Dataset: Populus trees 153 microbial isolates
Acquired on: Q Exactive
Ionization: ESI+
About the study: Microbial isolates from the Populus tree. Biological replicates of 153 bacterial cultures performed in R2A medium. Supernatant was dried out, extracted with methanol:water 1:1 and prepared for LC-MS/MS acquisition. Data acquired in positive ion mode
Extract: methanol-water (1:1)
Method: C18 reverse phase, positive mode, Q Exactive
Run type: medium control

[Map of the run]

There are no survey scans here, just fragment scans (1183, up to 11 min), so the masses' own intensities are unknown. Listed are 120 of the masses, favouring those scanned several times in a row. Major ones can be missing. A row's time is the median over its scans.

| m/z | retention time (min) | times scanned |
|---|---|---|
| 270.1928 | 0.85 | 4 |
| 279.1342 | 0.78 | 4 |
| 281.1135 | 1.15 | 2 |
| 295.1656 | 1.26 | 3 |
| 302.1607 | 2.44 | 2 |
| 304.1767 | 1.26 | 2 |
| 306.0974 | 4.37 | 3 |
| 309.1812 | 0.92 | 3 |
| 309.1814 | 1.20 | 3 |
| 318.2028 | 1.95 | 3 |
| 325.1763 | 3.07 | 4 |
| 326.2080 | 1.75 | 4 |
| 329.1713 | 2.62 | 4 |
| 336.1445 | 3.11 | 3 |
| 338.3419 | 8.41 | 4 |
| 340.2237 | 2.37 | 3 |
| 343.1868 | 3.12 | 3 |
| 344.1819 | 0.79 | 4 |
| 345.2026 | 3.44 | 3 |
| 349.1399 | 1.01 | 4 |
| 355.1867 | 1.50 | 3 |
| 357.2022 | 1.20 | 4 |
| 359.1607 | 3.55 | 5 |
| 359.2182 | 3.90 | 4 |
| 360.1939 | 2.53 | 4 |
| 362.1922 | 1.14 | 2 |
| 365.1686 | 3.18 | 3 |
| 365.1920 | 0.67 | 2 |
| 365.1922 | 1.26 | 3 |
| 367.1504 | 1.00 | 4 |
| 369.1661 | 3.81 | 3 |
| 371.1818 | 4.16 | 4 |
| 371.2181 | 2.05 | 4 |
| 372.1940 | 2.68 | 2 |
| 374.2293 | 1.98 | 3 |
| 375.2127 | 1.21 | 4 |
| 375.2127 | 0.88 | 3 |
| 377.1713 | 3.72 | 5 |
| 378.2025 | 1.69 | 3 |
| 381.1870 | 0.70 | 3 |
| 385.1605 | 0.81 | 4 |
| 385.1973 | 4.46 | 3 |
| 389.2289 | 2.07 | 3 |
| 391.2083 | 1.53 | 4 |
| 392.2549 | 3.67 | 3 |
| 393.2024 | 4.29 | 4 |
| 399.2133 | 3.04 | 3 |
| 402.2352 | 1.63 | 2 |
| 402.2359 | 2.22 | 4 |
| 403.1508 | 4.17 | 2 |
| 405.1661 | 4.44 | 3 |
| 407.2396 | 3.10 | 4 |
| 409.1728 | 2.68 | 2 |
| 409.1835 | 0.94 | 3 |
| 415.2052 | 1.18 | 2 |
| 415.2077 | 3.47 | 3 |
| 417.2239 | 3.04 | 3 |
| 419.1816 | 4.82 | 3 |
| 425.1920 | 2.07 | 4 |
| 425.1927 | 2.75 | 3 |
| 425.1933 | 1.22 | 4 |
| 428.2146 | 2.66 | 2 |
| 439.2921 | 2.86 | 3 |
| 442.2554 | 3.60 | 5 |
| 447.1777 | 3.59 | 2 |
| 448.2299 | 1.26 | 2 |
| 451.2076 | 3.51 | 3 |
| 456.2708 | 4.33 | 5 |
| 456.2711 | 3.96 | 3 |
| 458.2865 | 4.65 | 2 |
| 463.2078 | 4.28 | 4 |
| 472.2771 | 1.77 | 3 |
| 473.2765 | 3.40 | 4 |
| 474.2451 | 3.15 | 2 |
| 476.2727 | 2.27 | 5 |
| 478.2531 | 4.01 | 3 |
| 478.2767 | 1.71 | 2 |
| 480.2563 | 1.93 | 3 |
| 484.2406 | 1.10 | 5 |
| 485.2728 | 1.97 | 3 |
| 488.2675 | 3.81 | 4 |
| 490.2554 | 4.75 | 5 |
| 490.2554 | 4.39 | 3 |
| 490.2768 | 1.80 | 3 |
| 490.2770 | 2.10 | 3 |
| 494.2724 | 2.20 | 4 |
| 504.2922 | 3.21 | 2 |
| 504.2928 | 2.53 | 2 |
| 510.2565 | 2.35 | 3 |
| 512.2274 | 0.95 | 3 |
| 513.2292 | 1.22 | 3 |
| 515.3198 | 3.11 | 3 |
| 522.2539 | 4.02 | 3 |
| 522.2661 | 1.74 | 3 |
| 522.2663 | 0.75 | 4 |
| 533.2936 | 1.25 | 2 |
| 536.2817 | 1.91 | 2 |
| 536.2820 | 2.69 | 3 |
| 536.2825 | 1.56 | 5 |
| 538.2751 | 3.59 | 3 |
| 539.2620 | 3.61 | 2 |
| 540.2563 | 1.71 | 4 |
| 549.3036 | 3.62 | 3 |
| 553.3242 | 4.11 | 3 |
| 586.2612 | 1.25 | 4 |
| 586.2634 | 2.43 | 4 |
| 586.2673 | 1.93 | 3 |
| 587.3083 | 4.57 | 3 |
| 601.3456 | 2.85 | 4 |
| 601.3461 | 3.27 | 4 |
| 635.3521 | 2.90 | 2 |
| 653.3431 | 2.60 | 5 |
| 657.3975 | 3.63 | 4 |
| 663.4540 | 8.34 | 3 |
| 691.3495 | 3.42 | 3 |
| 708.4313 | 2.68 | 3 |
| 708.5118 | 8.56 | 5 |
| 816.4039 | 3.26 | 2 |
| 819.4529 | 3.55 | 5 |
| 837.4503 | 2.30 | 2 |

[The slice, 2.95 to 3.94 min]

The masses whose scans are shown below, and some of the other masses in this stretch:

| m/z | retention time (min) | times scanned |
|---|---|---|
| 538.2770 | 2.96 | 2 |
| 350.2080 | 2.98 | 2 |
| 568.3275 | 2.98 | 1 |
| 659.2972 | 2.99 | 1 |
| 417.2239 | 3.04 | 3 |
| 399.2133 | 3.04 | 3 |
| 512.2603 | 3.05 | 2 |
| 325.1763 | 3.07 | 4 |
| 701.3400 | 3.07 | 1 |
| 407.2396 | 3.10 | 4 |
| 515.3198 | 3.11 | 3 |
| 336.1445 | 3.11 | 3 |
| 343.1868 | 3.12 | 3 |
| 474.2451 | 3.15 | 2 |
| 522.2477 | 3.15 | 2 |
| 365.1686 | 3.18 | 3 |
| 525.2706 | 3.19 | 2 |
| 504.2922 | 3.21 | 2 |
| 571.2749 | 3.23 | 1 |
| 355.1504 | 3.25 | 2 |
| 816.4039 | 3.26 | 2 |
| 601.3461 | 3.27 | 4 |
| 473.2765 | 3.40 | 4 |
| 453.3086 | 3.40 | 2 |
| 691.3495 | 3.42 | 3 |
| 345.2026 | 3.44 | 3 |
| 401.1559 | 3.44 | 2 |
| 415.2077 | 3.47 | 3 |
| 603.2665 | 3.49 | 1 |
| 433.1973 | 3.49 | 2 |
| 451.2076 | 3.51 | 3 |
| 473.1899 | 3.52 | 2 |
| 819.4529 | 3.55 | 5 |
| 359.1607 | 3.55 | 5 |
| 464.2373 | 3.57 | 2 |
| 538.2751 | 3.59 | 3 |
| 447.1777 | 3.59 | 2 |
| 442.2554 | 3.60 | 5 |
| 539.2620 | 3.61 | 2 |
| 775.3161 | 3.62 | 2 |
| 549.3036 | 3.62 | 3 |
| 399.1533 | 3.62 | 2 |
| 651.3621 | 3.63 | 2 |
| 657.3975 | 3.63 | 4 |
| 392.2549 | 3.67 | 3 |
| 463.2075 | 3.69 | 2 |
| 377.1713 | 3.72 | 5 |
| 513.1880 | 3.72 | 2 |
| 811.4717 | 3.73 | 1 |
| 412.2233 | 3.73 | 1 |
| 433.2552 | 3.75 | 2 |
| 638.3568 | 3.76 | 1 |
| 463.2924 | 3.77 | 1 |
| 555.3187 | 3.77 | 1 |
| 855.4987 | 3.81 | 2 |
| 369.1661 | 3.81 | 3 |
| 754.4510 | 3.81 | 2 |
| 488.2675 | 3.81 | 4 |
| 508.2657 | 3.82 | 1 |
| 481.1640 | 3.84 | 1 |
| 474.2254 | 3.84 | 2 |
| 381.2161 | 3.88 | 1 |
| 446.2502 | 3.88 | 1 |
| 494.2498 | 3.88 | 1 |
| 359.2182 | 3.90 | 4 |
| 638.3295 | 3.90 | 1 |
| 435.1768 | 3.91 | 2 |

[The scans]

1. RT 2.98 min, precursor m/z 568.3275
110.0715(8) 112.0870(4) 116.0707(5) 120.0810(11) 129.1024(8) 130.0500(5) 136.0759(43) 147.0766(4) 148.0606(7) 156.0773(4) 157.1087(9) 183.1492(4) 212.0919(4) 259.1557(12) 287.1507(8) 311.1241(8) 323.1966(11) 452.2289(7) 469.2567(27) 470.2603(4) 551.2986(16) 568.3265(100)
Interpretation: Likely formula C29H41N7O5 ([M+H]+, ion C29H42N7O5+).
Ranked candidates for C29H41N7O5 [M+H]+:
  CC(C)C(NC(=O)C(Cc1ccccc1)NC(=O)C(Cc1ccccc1)NC(=O)C(N)CCCNC(=N)N)C(=O)O (in silico) (0.17)
  not listed (0.83)
Fragment ions:
  110.0715 C5H8N3+
  112.0870 C5H10N3+
  116.0707 C5H10NO2+
  130.0500 C5H8NO3+
  136.0759 C8H10NO+
  147.0766 C5H11N2O3+
  148.0606 C5H10NO4+
  156.0773 C6H10N3O2+
  157.1087 C6H13N4O+
  183.1492 C10H19N2O+
  212.0919 C10H14NO4+
  259.1557 C14H19N4O+
  287.1507 C15H19N4O2+
  311.1241 C15H15N6O2+
  323.1966 C17H27N2O4+
  452.2289 C24H30N5O4+ (C5H12N2O lost)
  469.2567 C24H33N6O4+ (C5H9NO lost)
  551.2986 C29H39N6O5+ (NH3 lost)
  568.3265 C29H42N7O5+ precursor

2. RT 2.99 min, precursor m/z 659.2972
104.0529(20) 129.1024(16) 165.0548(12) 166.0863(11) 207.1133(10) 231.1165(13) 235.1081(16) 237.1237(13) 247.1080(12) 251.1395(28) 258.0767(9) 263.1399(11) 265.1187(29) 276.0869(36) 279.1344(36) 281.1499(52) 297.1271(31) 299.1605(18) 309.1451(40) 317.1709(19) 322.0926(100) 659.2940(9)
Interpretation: Ion formula probably C29H47N4O11S+.
Fragment ions:
  104.0529 C4H10NS+
  165.0548 C9H9O3+
  166.0863 C9H12NO2+
  207.1133 C11H15N2O2+
  235.1081 C12H15N2O3+
  237.1237 C12H17N2O3+
  247.1080 C13H15N2O3+
  251.1395 C13H19N2O3+
  263.1399 C14H19N2O3+
  265.1187 C13H17N2O4+
  279.1344 C14H19N2O4+
  281.1499 C14H21N2O4+
  299.1605 C14H23N2O5+
  309.1451 C15H21N2O5+
  317.1709 C14H25N2O6+
  659.2940 C29H47N4O11S+ precursor

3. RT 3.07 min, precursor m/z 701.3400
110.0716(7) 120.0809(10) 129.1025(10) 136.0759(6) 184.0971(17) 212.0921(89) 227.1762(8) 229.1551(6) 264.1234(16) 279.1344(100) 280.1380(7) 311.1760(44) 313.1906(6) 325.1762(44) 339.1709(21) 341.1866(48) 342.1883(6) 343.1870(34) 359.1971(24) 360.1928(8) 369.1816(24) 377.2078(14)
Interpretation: Candidate ion formulas, none certain: C41H47F2N2O6+, score 0.84; C35H49N4O11+, score 0.10. If right, neutral C41H46F2N2O6, [M+H]+. Under C41H47F2N2O6+: assigned product ions: 313.1906 C19H25N2O2+, 229.1551 C11H21N2O3+, 227.1762 C12H23N2O2+, 136.0759 C8H10NO+.

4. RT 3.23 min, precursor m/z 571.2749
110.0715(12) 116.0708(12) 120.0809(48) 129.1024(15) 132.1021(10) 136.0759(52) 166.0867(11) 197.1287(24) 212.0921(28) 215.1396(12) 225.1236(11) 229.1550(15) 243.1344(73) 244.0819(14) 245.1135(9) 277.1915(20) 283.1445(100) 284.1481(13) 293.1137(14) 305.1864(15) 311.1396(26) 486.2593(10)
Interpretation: Likely formula C29H38N4O8 ([M+H]+, ion C29H39N4O8+). This scan alone may not settle the call.
Fragment ions:
  110.0715 C5H8N3+
  116.0708 C5H10NO2+
  132.1021 C6H14NO2+
  136.0759 C8H10NO+
  166.0867 C9H12NO2+
  197.1287 C10H17N2O2+
  212.0921 C10H14NO4+
  215.1396 C10H19N2O3+
  225.1236 C11H17N2O3+
  229.1550 C11H21N2O3+
  243.1344 C11H19N2O4+
  244.0819 C10H14NO6+
  245.1135 C10H17N2O5+
  277.1915 C16H25N2O2+
  283.1445 C17H19N2O2+
  293.1137 C14H17N2O5+
  305.1864 C17H25N2O3+
  311.1396 C18H19N2O3+
  486.2593 C26H36N3O6+ (C3H3NO2 lost)

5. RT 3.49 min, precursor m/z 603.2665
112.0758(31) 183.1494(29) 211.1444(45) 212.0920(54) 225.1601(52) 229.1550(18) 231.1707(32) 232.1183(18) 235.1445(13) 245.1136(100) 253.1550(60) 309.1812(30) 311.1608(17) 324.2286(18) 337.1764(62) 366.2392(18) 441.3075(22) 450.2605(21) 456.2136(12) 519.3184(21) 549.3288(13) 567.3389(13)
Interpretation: Small ions: 112.0758 C6H10NO+. Candidate ion formulas, none certain: C29H39N4O10+, score 0.12.

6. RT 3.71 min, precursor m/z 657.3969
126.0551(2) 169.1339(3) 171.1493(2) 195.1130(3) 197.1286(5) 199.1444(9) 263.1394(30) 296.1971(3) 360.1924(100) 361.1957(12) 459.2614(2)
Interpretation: [M+H]+ of C34H52N6O7; probably CC(C)C(N)C(=O)NC(C(=O)NC(C(=O)N1CCCC1C(=O)N1CCCC1C(=O)NC(Cc1ccccc1)C(=O)O)C(C)C)C(C)C or a near isomer. Likely class: Polypeptides.
Fragment ions:
  197.1286 C10H17N2O2+
  199.1444 C10H19N2O2+
  263.1394 C14H19N2O3+
  360.1924 C19H26N3O4+

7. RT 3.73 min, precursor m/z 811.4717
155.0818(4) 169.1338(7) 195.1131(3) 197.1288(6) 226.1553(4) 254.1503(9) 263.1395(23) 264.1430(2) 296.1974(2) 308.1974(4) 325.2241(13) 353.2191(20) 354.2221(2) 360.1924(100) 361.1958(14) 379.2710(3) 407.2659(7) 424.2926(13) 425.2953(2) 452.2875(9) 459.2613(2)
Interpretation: Ion formula probably C41H63N8O9+.
Fragment ions:
  169.1338 C9H17N2O+
  197.1288 C10H17N2O2+
  226.1553 C11H20N3O2+
  254.1503 C12H20N3O3+
  263.1395 C14H19N2O3+
  308.1974 C16H26N3O3+
  325.2241 C16H29N4O3+

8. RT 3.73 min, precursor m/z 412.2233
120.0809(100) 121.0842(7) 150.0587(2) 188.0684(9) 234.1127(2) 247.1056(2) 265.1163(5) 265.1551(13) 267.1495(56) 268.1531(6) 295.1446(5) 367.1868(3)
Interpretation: [M+H]+ of C23H29N3O4; probably Phe-Phe-Val, CC(C)C(NC(=O)C(Cc1ccccc1)NC(=O)C(N)Cc1ccccc1)C(=O)O or a near isomer. Likely class: Carboxylic acids and derivatives.
Fragment ions:
  265.1551 C14H21N2O3+ (C9H9NO lost)
  267.1495 C17H19N2O+ (C6H11NO3 lost)
  295.1446 C18H19N2O2+ (C5H11NO2 lost)

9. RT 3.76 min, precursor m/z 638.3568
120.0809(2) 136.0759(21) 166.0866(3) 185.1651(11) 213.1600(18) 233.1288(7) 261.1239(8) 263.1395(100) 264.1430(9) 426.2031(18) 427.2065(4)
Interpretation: Likely formula C34H47N5O7 ([M+H]+, ion C34H48N5O7+). Likely class: Polypeptides.
Fragment ions:
  136.0759 C8H10NO+
  185.1651 C10H21N2O+
  213.1600 C11H21N2O2+
  233.1288 C13H17N2O2+
  261.1239 C14H17N2O3+
  263.1395 C14H19N2O3+
  426.2031 C23H28N3O5+

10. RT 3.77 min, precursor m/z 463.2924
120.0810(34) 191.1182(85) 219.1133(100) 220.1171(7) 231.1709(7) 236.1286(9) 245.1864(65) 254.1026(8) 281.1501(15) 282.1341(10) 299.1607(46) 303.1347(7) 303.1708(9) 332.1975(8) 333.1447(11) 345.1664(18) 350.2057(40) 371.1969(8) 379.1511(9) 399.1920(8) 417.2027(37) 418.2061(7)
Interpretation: Likely formula C24H38N4O5 ([M+H]+, ion C24H39N4O5+).
Fragment ions:
  191.1182 C11H15N2O+
  219.1133 C12H15N2O2+
  231.1709 C11H23N2O3+
  236.1286 C13H18NO3+
  245.1864 C12H25N2O3+
  254.1026 C12H16NO5+
  281.1501 C14H21N2O4+ (C10H18N2O lost)
  282.1341 C14H20NO5+ (C10H19N3 lost)
  299.1607 C14H23N2O5+ (C10H16N2 lost)
  303.1347 C16H19N2O4+ (C8H20N2O lost)
  303.1708 C17H23N2O3+ (C7H16N2O2 lost)
  332.1975 C18H26N3O3+ (C6H13NO2 lost)
  333.1447 C17H21N2O5+ (C7H18N2 lost)
  371.1969 C21H27N2O4+

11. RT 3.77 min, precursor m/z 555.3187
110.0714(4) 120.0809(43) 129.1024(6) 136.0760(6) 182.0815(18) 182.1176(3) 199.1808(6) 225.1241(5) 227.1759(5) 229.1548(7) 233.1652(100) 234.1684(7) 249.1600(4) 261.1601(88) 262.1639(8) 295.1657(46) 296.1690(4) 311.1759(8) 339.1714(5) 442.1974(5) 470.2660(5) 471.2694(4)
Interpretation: Likely formula C30H42N4O6 ([M+H]+, ion C30H43N4O6+). Likely class: Polypeptides.
Ranked candidates for C30H42N4O6 [M+H]+:
  CC(C)CC(NC(=O)C(N)Cc1ccccc1)C(=O)NC(CC(C)C)C(=O)NC(Cc1ccc(O)cc1)C(=O)O (in silico) (0.07)
  CCC(C)C(NC(=O)C(N)Cc1ccccc1)C(=O)NC(CC(C)C)C(=O)NC(Cc1ccc(O)cc1)C(=O)O (in silico) (0.04)
  not listed (0.89)
Fragment ions:
  136.0760 C8H10NO+
  182.0815 C9H12NO3+
  199.1808 C11H23N2O+
  225.1241 C11H17N2O3+
  227.1759 C12H23N2O2+
  229.1548 C11H21N2O3+
  233.1652 C14H21N2O+
  249.1600 C14H21N2O2+
  261.1601 C15H21N2O2+
  295.1657 C15H23N2O4+
  311.1759 C19H23N2O2+
  339.1714 C20H23N2O3+
  442.1974 C23H28N3O6+ (C7H15N lost)
  470.2660 C26H36N3O5+ (C4H7NO lost)

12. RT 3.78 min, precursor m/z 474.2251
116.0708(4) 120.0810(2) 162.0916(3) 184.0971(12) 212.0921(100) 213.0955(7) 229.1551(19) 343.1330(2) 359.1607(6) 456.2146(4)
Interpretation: Candidate ion formulas, none certain: C24H32N3O7+, score 0.11.

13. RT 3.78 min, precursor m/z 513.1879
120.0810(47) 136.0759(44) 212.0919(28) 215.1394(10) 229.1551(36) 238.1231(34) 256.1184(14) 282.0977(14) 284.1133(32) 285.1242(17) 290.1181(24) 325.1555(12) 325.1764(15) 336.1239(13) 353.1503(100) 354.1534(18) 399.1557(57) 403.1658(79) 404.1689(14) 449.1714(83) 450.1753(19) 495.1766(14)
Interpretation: Likely formula C26H28N2O9 ([M+H]+, ion C26H29N2O9+). Likely class: Carboxylic acids and derivatives.
Fragment ions:
  136.0759 C8H10NO+
  212.0919 C10H14NO4+
  215.1394 C10H19N2O3+
  229.1551 C11H21N2O3+
  238.1231 C16H16NO+
  256.1184 C12H18NO5+
  282.0977 C13H16NO6+
  284.1133 C13H18NO6+
  285.1242 C16H17N2O3+
  290.1181 C19H16NO2+
  325.1555 C19H21N2O3+ (C7H8O6 lost)
  336.1239 C20H18NO4+ (C6H11NO5 lost)
  353.1503 C20H21N2O4+ (C6H8O5 lost)
  399.1557 C21H23N2O6+ (C5H6O3 lost)
  403.1658 C24H23N2O4+ (C2H6O5 lost)
  449.1714 C25H25N2O6+ (CH2O2 + H2O lost)
  495.1766 C26H27N2O8+ (H2O lost)

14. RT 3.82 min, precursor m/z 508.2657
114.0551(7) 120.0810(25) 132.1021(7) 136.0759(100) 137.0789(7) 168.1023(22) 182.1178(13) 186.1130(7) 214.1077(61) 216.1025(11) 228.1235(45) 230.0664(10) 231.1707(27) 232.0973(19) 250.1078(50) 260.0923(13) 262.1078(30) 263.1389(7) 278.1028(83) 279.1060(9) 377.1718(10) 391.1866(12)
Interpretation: Likely formula C25H37N3O8 ([M+H]+, ion C25H38N3O8+).
Fragment ions:
  114.0551 C5H8NO2+
  132.1021 C6H14NO2+
  136.0759 C8H10NO+
  168.1023 C9H14NO2+
  182.1178 C10H16NO2+
  186.1130 C9H16NO3+
  214.1077 C10H16NO4+
  216.1025 C13H14NO2+
  228.1235 C11H18NO4+
  230.0664 C9H12NO6+
  231.1707 C11H23N2O3+
  232.0973 C13H14NO3+
  250.1078 C13H16NO4+
  260.0923 C14H14NO4+
  262.1078 C14H16NO4+
  263.1389 C14H19N2O3+
  278.1028 C14H16NO5+
  377.1718 C19H25N2O6+ (C6H13NO2 lost)
  391.1866 C20H27N2O6+ (C5H11NO2 lost)

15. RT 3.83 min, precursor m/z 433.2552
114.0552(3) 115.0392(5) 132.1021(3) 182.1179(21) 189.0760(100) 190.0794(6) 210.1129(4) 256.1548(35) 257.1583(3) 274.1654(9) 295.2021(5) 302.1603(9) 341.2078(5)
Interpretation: Likely formula C20H36N2O8 ([M+H]+, ion C20H37N2O8+). Likely class: Carboxylic acids and derivatives.
Fragment ions:
  115.0392 C5H7O3+
  182.1179 C10H16NO2+
  189.0760 C8H13O5+
  256.1548 C13H22NO4+ (C7H15NO4 lost)
  274.1654 C13H24NO5+ (C7H13NO3 lost)
  295.2021 C16H27N2O3+ (C4H10O5 lost)
  302.1603 C14H24NO6+ (C6H13NO2 lost)
  341.2078 C17H29N2O5+ (C3H8O3 lost)

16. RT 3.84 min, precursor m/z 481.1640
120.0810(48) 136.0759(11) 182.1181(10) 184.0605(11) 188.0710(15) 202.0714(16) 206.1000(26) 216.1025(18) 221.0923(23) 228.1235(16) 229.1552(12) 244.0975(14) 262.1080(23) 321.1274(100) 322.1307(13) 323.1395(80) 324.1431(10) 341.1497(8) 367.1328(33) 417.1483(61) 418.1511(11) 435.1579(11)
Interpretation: Likely formula C22H28N2O8S ([M+H]+, ion C22H29N2O8S+).
Fragment ions:
  136.0759 C8H10NO+
  182.1181 C10H16NO2+
  184.0605 C8H10NO4+
  188.0710 C11H10NO2+
  202.0714 C8H12NO5+
  206.1000 C12H16NS+
  216.1025 C13H14NO2+
  221.0923 C11H13N2O3+
  228.1235 C11H18NO4+
  229.1552 C11H21N2O3+
  244.0975 C14H14NO3+
  262.1080 C14H16NO4+
  321.1274 C16H21N2O3S+ (C6H8O5 lost)
  323.1395 C19H19N2O3+
  341.1497 C19H21N2O4+ (C3H8O4S lost)
  367.1328 C17H23N2O5S+ (C5H6O3 lost)
  417.1483 C21H25N2O5S+ (CH2O2 + H2O lost)
  435.1579 C21H27N2O6S+ (CH2O2 lost)

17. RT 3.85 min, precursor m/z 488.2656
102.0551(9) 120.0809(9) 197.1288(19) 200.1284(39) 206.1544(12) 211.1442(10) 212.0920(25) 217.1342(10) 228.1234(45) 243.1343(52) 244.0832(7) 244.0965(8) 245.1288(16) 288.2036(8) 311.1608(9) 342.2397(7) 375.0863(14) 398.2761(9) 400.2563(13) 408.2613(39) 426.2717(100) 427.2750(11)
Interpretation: Small ions: 102.0551 C4H8NO2+.

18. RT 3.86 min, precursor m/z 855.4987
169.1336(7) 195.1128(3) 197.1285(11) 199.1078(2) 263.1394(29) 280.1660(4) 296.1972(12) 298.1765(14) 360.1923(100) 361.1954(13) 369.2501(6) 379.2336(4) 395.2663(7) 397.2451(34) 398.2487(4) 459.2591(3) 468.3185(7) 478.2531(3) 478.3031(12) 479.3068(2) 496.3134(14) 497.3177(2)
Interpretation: [M+H]+ of C43H66N8O10; a weak lead is CC(C)C(NC(=O)C(NC(=O)C1CCCN1C(=O)C(N)C(C)O)C(C)C)C(=O)NC(C(=O)N1CCCC1C(=O)N1CCCC1C(=O)NC(Cc1ccccc1)C(=O)O)C(C)C or something close to it. Likely class: Polypeptides.
Fragment ions:
  169.1336 C9H17N2O+
  197.1285 C10H17N2O2+
  263.1394 C14H19N2O3+
  280.1660 C14H22N3O3+
  296.1972 C15H26N3O3+
  298.1765 C14H24N3O4+

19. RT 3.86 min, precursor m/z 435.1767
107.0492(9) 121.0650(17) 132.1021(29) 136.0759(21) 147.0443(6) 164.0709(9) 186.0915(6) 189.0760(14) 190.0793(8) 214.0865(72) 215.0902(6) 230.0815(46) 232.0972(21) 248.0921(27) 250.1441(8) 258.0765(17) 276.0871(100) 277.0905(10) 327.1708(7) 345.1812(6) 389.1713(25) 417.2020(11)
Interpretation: Likely formula C21H26N2O8 ([M+H]+, ion C21H27N2O8+). Likely class: Carboxylic acids and derivatives.
Fragment ions:
  107.0492 C7H7O+
  121.0650 C8H9O+
  132.1021 C6H14NO2+
  136.0759 C8H10NO+
  147.0443 C9H7O2+
  164.0709 C9H10NO2+
  186.0915 C12H12NO+
  189.0760 C8H13O5+
  214.0865 C13H12NO2+
  230.0815 C13H12NO3+
  232.0972 C13H14NO3+
  248.0921 C13H14NO4+ (C8H13NO4 lost)
  250.1441 C14H20NO3+ (C7H7NO5 lost)
  258.0765 C14H12NO4+ (C7H15NO4 lost)
  276.0871 C14H14NO5+ (C7H13NO3 lost)
  327.1708 C19H23N2O3+ (C2H4O5 lost)
  345.1812 C19H25N2O4+ (C2H2O4 lost)
  389.1713 C20H25N2O6+ (CH2O2 lost)

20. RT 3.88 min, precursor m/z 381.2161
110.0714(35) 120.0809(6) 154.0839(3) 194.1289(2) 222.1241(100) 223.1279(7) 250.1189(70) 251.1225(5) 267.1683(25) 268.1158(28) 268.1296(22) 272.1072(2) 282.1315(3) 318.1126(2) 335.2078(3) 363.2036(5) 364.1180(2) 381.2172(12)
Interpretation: Small ions: 110.0714 C5H8N3+.

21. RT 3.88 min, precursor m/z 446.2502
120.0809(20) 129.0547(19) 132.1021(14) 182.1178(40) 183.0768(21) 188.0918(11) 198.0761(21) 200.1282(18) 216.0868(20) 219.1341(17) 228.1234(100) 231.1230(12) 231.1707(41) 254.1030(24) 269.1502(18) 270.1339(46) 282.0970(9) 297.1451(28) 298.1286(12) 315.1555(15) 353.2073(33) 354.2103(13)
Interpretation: Likely formula C20H35N3O8 ([M+H]+, ion C20H36N3O8+).
Fragment ions:
  129.0547 C6H9O3+
  132.1021 C6H14NO2+
  182.1178 C10H16NO2+
  183.0768 C8H11N2O3+
  188.0918 C8H14NO4+
  198.0761 C9H12NO4+
  200.1282 C10H18NO3+
  216.0868 C9H14NO5+
  219.1341 C9H19N2O4+
  228.1234 C11H18NO4+
  231.1230 C11H19O5+
  231.1707 C11H23N2O3+
  254.1030 C12H16NO5+ (C8H20N2O3 lost)
  269.1502 C13H21N2O4+ (C7H15NO4 lost)
  270.1339 C13H20NO5+ (C7H16N2O3 lost)
  297.1451 C14H21N2O5+ (C6H15NO3 lost)
  298.1286 C14H20NO6+ (C6H16N2O2 lost)
  315.1555 C14H23N2O6+ (C6H13NO2 lost)
  353.2073 C18H29N2O5+ (C2H7NO3 lost)

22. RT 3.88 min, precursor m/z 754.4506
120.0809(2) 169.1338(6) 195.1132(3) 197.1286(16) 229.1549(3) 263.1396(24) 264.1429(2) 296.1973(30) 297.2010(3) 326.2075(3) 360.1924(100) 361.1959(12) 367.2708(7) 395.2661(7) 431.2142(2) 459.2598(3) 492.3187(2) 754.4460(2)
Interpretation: Ion formula C39H60N7O8+; adduct and structure open.
Fragment ions:
  169.1338 C9H17N2O+
  197.1286 C10H17N2O2+
  263.1396 C14H19N2O3+
  296.1973 C15H26N3O3+
  395.2661 C20H35N4O4+
  754.4460 C39H60N7O8+ precursor

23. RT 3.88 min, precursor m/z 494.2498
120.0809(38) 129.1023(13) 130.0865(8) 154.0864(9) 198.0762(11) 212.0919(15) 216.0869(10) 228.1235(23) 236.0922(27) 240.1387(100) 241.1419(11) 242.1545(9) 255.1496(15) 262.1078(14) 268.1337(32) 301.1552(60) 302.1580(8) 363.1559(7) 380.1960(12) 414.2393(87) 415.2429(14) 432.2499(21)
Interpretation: Small ions: 154.0864 C8H12NO2+, 130.0865 C6H12NO2+. Candidate ion formulas, none certain: C24H36N3O8+, score 0.43.

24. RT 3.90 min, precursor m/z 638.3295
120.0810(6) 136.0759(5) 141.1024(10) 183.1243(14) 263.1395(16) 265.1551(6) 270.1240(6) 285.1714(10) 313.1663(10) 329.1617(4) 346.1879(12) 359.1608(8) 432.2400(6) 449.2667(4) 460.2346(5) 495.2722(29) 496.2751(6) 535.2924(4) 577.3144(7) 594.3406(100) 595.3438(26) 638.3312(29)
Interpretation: Ion formula probably C32H44N7O7+.
Fragment ions:
  136.0759 C8H10NO+
  141.1024 C7H13N2O+
  183.1243 C8H15N4O+
  263.1395 C14H19N2O3+
  265.1551 C14H21N2O3+
  270.1240 C15H16N3O2+
  285.1714 C16H21N4O+
  313.1663 C17H21N4O2+
  346.1879 C17H24N5O3+
  495.2722 C26H35N6O4+ (C6H9NO3 lost)
  535.2924 C30H39N4O5+ (C2H5N3O2 lost)
  577.3144 C31H41N6O5+ (CH3NO2 lost)
  594.3406 C31H44N7O5+ (CO2 lost)
  638.3312 C32H44N7O7+ precursor

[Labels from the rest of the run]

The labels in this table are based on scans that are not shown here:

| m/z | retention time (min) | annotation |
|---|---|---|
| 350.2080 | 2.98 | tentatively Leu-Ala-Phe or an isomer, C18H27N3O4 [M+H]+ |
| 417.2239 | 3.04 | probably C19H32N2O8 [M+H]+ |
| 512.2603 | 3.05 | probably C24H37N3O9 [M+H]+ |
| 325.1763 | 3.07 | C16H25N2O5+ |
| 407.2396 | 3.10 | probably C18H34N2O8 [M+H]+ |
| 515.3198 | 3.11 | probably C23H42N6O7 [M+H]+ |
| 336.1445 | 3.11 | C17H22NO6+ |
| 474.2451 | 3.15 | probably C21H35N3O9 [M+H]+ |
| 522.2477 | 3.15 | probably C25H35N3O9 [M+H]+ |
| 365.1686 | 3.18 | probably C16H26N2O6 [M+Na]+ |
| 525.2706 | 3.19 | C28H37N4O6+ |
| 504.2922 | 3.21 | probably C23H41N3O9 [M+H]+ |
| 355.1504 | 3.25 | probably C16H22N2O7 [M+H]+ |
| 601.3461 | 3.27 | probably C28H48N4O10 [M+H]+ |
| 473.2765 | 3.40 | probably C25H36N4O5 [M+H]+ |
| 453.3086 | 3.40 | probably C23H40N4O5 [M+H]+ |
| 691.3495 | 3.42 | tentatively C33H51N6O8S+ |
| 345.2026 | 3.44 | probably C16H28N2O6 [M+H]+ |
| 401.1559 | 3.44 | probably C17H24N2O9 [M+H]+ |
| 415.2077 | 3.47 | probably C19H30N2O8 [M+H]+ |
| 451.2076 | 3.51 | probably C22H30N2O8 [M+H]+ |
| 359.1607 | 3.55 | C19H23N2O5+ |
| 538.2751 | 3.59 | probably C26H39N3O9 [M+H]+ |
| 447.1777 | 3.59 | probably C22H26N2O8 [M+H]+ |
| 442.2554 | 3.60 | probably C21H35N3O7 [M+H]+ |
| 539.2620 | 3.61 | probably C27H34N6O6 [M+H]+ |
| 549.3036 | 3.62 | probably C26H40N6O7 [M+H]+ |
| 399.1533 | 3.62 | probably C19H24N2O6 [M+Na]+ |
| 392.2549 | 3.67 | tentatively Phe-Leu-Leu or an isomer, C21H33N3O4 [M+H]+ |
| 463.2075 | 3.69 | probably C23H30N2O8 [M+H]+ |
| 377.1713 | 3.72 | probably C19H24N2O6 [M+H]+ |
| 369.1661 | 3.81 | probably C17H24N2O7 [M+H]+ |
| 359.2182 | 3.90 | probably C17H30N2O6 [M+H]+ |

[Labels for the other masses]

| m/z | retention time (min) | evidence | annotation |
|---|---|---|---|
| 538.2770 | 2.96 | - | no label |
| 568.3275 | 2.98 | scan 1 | probably C29H41N7O5 [M+H]+ |
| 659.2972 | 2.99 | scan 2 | tentatively C29H47N4O11S+ |
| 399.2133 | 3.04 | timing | probably [M+H-H2O]+ of the molecule that gives 417.2239 (C19H32N2O8) |
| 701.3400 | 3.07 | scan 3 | no label |
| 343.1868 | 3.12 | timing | probably [M+H]+ of the molecule that gives 365.1686 (C16H26N2O6) |
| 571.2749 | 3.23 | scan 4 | probably C29H38N4O8 [M+H]+ |
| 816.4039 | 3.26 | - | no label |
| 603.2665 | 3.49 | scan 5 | no label |
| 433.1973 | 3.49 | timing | probably [M+H-H2O]+ of the molecule that gives 451.2076 (C22H30N2O8) |
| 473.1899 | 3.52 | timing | probably [M+Na]+ of the molecule that gives 451.2076 (C22H30N2O8) |
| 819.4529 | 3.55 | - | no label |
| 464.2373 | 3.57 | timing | probably [M+Na]+ of the molecule that gives 442.2554 (C21H35N3O7) |
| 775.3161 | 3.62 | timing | probably [2M+Na]+ of the molecule that gives 399.1533 (C19H24N2O6) |
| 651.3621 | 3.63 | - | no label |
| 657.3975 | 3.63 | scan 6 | likely CC(C)C(N)C(=O)NC(C(=O)NC(C(=O)N1CCCC1C(=O)N1CCCC1C(=O)NC(Cc1ccccc1)C(=O)O)C(C)C)C(C)C or an isomer, C34H52N6O7 [M+H]+ |
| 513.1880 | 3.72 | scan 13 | probably C26H28N2O9 [M+H]+ |
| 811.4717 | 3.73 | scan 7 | tentatively C41H63N8O9+ |
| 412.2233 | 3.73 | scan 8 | likely Phe-Phe-Val or an isomer, C23H29N3O4 [M+H]+ |
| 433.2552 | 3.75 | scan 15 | probably C20H36N2O8 [M+H]+ |
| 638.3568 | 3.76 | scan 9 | probably C34H47N5O7 [M+H]+ |
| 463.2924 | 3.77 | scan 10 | probably C24H38N4O5 [M+H]+ |
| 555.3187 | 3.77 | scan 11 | probably C30H42N4O6 [M+H]+ |
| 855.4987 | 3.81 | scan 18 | tentatively CC(C)C(NC(=O)C(NC(=O)C1CCCN1C(=O)C(N)C(C)O)C(C)C)C(=O)NC(C(=O)N1CCCC1C(=O)N1CCCC1C(=O)NC(Cc1ccccc1)C(=O)O)C(C)C or an isomer, C43H66N8O10 [M+H]+ |
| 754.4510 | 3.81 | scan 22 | C39H60N7O8+ |
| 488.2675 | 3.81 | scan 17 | no label |
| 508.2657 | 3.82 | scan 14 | probably C25H37N3O8 [M+H]+ |
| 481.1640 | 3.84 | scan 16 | probably C22H28N2O8S [M+H]+ |
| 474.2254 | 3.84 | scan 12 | no label |
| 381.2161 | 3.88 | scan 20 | no label |
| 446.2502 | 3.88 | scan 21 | probably C20H35N3O8 [M+H]+ |
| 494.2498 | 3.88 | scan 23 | no label |
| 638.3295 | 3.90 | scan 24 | tentatively C32H44N7O7+ |
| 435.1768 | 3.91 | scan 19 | probably C21H26N2O8 [M+H]+ |

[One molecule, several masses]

- At 3.04 min, 2 masses probably come from one molecule, C19H32N2O8: 417.2239 [M+H]+ and 399.2133 [M+H-H2O]+.
- At 3.18 min, 2 masses probably come from one molecule, C16H26N2O6: 365.1686 [M+Na]+ and 343.1868 [M+H]+.
- At 3.51 min, 3 masses probably come from one molecule, C22H30N2O8: 451.2076 [M+H]+, 473.1899 [M+Na]+ and 433.1973 [M+H-H2O]+.
- At 3.60 min, 2 masses probably come from one molecule, C21H35N3O7: 442.2554 [M+H]+ and 464.2373 [M+Na]+.
- At 3.62 min, 2 masses probably come from one molecule, C19H24N2O6: 399.1533 [M+Na]+ and 775.3161 [2M+Na]+.